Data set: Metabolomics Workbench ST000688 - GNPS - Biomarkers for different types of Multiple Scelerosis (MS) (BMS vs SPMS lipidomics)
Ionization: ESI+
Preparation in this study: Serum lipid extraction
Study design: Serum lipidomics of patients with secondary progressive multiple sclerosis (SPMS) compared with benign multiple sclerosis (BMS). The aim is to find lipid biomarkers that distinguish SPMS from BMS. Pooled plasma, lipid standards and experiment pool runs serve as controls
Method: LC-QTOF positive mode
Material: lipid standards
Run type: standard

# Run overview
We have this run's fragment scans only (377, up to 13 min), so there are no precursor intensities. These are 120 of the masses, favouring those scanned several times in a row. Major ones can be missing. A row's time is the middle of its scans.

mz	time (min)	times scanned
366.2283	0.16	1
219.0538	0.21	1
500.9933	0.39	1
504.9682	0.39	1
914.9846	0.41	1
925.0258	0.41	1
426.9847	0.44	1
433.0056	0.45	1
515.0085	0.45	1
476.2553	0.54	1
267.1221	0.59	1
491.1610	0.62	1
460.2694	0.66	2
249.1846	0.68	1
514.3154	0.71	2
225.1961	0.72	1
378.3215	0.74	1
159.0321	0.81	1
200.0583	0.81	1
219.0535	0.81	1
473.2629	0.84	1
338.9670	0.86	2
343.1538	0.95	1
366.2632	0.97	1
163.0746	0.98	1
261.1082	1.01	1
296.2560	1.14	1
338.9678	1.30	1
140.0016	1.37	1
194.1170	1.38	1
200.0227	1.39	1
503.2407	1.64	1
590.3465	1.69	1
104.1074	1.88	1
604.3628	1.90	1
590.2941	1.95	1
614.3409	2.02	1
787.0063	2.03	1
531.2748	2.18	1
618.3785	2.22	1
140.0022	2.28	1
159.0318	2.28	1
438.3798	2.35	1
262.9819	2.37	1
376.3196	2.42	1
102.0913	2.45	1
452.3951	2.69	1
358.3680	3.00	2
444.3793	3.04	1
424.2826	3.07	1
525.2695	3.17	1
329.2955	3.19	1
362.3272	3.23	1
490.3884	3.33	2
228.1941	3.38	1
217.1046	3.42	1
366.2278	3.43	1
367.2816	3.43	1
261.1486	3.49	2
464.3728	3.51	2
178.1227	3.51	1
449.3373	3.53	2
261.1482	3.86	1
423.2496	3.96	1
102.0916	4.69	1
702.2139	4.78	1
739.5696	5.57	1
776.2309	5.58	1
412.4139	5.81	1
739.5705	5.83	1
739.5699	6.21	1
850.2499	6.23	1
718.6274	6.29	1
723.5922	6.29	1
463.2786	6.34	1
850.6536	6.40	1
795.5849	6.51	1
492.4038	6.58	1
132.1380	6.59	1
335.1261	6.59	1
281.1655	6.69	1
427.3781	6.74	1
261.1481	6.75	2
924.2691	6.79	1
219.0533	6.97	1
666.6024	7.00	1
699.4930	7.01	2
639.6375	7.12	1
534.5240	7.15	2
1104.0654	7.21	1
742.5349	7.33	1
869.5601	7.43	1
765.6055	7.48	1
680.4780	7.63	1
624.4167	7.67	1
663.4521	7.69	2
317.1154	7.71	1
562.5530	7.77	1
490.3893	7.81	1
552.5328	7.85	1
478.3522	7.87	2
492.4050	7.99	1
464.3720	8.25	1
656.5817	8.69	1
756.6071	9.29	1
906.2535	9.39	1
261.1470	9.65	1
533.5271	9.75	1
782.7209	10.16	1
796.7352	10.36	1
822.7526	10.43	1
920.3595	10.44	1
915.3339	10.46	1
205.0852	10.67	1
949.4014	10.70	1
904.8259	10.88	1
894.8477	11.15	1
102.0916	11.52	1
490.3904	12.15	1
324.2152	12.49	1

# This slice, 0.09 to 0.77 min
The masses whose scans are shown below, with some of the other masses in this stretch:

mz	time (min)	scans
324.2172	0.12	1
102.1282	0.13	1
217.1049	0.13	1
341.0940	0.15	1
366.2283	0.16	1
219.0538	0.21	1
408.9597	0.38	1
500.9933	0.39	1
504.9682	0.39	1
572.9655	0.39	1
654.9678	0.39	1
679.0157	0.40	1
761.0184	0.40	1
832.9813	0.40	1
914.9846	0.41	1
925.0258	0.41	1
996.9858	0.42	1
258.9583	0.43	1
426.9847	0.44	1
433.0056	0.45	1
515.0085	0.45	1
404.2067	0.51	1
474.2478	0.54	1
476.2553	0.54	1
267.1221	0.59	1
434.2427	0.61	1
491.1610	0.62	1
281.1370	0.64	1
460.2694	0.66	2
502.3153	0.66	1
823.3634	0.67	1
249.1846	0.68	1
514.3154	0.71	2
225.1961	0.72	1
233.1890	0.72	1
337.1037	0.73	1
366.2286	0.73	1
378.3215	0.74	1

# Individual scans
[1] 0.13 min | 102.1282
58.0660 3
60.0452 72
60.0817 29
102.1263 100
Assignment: Ion C6H16N+, likely [M+H]+ of C6H15N; structure open.

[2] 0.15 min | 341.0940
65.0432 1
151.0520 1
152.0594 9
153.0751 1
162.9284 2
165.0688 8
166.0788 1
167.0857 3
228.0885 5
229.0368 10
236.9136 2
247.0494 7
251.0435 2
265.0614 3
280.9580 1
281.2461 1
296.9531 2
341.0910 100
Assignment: Ion formula C19H18O4P+; adduct and structure open.

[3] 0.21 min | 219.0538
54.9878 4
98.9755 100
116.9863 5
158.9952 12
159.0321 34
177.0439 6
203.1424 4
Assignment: Likely metal adduct ion. (p = 0.60)

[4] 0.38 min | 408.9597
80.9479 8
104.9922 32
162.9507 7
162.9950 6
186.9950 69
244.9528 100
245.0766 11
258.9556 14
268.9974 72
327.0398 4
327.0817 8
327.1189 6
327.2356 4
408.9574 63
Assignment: Reads as salt cluster ion (C8H12O8ClNa6+). (p = 0.92)

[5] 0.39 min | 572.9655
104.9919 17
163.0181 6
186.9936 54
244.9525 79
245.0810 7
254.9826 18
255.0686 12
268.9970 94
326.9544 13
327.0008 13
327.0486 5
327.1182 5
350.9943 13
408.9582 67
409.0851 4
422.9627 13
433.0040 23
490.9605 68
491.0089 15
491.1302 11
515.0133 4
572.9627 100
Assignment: Reads as salt cluster ion (C12H18O12ClNa8+). (p = 0.82)

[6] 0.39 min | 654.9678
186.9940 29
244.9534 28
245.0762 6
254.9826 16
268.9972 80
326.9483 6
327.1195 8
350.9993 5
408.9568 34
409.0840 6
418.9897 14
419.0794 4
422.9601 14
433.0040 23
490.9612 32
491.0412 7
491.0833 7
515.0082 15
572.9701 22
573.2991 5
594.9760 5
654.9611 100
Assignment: Reads as salt cluster ion (C14H21O14ClNa9+). (p = 0.64)

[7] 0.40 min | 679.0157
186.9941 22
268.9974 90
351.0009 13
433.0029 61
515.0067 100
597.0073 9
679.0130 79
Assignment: Reads as salt cluster ion (C16H24O16Na9+). (p = 0.87)

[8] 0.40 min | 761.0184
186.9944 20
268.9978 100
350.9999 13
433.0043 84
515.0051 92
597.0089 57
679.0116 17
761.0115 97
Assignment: Reads as salt cluster ion (C18H27O18Na10+). (p = 0.86)

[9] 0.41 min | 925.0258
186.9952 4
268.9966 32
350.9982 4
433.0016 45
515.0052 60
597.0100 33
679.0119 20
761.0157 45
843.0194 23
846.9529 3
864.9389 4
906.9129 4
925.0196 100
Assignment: Reads as salt cluster ion (C22H33O22Na12+). (p = 0.77)

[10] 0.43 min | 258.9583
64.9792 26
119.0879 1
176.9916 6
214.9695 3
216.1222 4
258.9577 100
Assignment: Likely inorganic or metal-containing ion. (p = 0.80)

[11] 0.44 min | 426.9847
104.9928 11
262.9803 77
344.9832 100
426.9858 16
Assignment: Likely inorganic or metal-containing ion. (p = 0.80)

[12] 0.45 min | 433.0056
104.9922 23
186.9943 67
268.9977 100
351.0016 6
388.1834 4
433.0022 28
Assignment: Reads as salt cluster ion (C10H15O10Na6+). (p = 0.83)

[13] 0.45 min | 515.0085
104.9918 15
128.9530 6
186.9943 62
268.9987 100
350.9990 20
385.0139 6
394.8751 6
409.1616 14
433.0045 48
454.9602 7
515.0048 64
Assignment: Reads as salt cluster ion (C12H18O12Na7+). (p = 0.92)

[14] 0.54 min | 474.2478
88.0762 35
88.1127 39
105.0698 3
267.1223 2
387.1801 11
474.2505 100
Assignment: Ion C27H32N5O3+, likely [M+H]+ of C27H31N5O3; structure open. (p = 0.75).
Assigned peaks:
  88.0762 C4H10NO+
  88.1127 C5H14N+
  105.0698 C8H9+
  267.1223 C15H15N4O+
  387.1801 C23H23N4O2+ (C4H9NO lost)
  474.2505 C27H32N5O3+ precursor

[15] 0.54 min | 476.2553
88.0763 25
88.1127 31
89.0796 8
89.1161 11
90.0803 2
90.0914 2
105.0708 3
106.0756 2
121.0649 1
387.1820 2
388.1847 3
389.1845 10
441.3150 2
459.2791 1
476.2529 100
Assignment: Ion formula probably C27H32N5O3+. The selected precursor is its M+2 isotope peak. (p = 0.61)

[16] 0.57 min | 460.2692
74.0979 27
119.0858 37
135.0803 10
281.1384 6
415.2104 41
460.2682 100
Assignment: Ion formula probably C26H38NO6+. (p = 0.59).
Assigned peaks:
  119.0858 C9H11+
  135.0803 C9H11O+
  281.1384 C15H21O5+ (C11H17NO lost)
  415.2104 C24H31O6+ (C2H7N lost)
  460.2682 C26H38NO6+ precursor

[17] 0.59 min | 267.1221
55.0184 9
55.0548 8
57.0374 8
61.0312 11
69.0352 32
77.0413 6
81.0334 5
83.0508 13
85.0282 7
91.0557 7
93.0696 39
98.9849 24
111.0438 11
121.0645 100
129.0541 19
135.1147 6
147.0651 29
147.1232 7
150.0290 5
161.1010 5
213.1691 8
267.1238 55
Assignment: Ion formula C14H19O5+; adduct and structure open. (p = 1.00).
Possible structures for C14H20O6 [M+H-H2O]+ (probability):
  Cc1ccc(C2OC(CO)C(O)C(C(O)CO)O2)cc1: 0.06
  Cc1ccc(C2OCC(O)C(C(O)C(O)CO)O2)cc1: 0.06
  other: 0.88
Assigned peaks:
  55.0184 C3H3O+
  55.0548 C4H7+
  81.0334 C5H5O+ (C9H14O4 lost)
  85.0282 C4H5O2+ (C10H14O3 lost)
  93.0696 C7H9+ (C7H10O5 lost)
  111.0438 C6H7O2+ (C8H12O3 lost)
  121.0645 C8H9O+ (C6H10O4 lost)
  129.0541 C6H9O3+ (C8H10O2 lost)
  147.0651 C6H11O4+ (C8H8O lost)
  267.1238 C14H19O5+ precursor

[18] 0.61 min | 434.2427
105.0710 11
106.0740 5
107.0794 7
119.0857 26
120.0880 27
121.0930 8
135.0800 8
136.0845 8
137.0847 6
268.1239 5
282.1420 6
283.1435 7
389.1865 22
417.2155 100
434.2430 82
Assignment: Ion formula probably C26H32N3O3+. (p = 0.78).
Assigned peaks:
  119.0857 C9H11+
  135.0800 C9H11O+
  283.1435 C17H19N2O2+ (C9H13NO lost)
  389.1865 C24H25N2O3+ (C2H7N lost)
  417.2155 C26H29N2O3+ (NH3 lost)
  434.2430 C26H32N3O3+ precursor

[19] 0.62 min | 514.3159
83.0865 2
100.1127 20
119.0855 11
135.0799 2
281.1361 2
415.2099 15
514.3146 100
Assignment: By mass alone: 119.0855 C9H11+, 100.1127 C6H14N+, 83.0865 C6H11+. Candidate ion formulas, none certain: C30H44NO6+, score 0.42. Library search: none.

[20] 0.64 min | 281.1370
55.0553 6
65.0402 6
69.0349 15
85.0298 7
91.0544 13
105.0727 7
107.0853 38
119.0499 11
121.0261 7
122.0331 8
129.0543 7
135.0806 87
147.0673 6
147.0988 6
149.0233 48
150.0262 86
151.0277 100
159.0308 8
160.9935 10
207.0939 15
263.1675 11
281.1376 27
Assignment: Ion formula C15H21O5+; adduct and structure open. A better scan would help confirm this.

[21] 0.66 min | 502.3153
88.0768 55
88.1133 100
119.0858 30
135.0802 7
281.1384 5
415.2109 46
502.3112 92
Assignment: By mass alone: 119.0858 C9H11+, 88.0768 C4H10NO+. Formula: undetermined. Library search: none.

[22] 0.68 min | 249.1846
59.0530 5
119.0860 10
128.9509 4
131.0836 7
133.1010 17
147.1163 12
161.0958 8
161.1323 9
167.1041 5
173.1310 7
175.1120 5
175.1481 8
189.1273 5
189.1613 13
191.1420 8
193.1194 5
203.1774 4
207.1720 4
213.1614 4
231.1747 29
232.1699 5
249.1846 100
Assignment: Ion C16H25O2+, likely [M+H]+ of C16H24O2; structure open. (p = 0.79).
Assigned peaks:
  119.0860 C9H11+ (C7H14O2 lost)
  133.1010 C10H13+ (C6H12O2 lost)
  147.1163 C11H15+ (C5H10O2 lost)
  161.0958 C11H13O+ (C5H12O lost)
  161.1323 C12H17+ (C4H8O2 lost)
  173.1310 C13H17+ (C3H8O2 lost)
  175.1120 C12H15O+ (C4H10O lost)
  175.1481 C13H19+ (C3H6O2 lost)
  189.1273 C13H17O+ (C3H8O lost)
  191.1420 C13H19O+ (C3H6O lost)
  203.1774 C15H23+ (CH2O2 lost)
  207.1720 C14H23O+ (C2H2O lost)
  213.1614 C16H21+ (2 H2O lost)
  231.1747 C16H23O+ (H2O lost)
  249.1846 C16H25O2+ precursor

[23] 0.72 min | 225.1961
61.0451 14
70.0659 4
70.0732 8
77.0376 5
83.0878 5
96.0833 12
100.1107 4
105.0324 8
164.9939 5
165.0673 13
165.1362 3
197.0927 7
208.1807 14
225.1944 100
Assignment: By mass alone: 100.1107 C6H14N+, 70.0659 C4H8N+. Commonly read as 70.0659 (proline immonium), though other structures fit. Formula: undetermined. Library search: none.

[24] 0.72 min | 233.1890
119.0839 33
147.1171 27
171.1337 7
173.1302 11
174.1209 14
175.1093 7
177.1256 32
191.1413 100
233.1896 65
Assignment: Ion formula C16H25O+; adduct and structure open. (p = 0.99).
Assigned peaks:
  119.0839 C9H11+ (C7H14O lost)
  147.1171 C11H15+ (C5H10O lost)
  177.1256 C12H17O+ (C4H8 lost)
  191.1413 C13H19O+ (C3H6 lost)
  233.1896 C16H25O+ precursor

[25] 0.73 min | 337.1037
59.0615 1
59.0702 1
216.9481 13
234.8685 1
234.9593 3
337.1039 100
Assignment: Ion formula C18H18NaO5+; adduct and structure open. Another ion of the same compound would help confirm this.

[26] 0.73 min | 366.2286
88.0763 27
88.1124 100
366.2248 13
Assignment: By mass alone: 88.1124 C5H14N+, 88.0763 C4H10NO+. Candidate ion formulas, none certain: C20H32NO5+, score 0.35. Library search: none.

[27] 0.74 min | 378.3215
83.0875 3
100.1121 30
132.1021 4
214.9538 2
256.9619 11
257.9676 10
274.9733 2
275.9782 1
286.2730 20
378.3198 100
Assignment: Ion formula probably C20H44NO5+. (p = 0.73).
Possible structures for C20H43NO5 [M+H]+ (probability):
  CCCCCCCCCCCCN(CCO)CC(O)COCC(O)CO (in silico): 0.08
  CCCCCCCCCCCCN(CCOCC(O)CO)CC(O)CO (in silico): 0.07
  other: 0.85
Assigned peaks:
  100.1121 C6H14N+
  132.1021 C6H14NO2+
  286.2730 C17H36NO2+ (C3H8O3 lost)
  378.3198 C20H44NO5+ precursor

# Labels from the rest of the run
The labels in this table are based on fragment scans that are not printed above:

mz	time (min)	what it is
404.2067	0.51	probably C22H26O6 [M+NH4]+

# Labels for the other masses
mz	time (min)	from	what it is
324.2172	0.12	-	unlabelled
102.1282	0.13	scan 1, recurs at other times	probably C6H15N [M+H]+ (perhaps background, or a peak's tail)
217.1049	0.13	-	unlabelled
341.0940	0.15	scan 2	probably C19H18O4P+
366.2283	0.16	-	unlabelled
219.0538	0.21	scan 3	probably a metal adduct ion
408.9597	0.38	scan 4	probably a salt cluster ion
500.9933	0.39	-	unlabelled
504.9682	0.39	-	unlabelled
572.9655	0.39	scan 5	probably a salt cluster ion
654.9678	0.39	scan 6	probably a salt cluster ion
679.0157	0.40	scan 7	probably a salt cluster ion
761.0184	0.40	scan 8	probably a salt cluster ion
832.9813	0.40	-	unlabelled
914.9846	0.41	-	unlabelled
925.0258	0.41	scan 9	probably a salt cluster ion
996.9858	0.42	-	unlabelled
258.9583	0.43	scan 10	probably an inorganic or metal-containing ion
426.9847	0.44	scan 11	probably an inorganic or metal-containing ion
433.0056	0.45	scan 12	probably a salt cluster ion
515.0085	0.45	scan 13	probably a salt cluster ion
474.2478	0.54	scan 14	probably C27H31N5O3 [M+H]+
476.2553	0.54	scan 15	perhaps an isotope peak of C27H32N5O3+
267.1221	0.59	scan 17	C14H19O5+
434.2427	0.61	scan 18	tentatively C26H32N3O3+
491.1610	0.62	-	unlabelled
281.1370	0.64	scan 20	probably C15H21O5+
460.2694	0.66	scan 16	tentatively C26H38NO6+
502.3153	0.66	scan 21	unlabelled
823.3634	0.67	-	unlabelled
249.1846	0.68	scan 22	probably C16H24O2 [M+H]+
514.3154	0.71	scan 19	unlabelled
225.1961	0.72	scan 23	unlabelled
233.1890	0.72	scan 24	C16H25O+
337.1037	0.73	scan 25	probably C18H18NaO5+
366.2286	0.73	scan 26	unlabelled
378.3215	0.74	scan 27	tentatively C20H44NO5+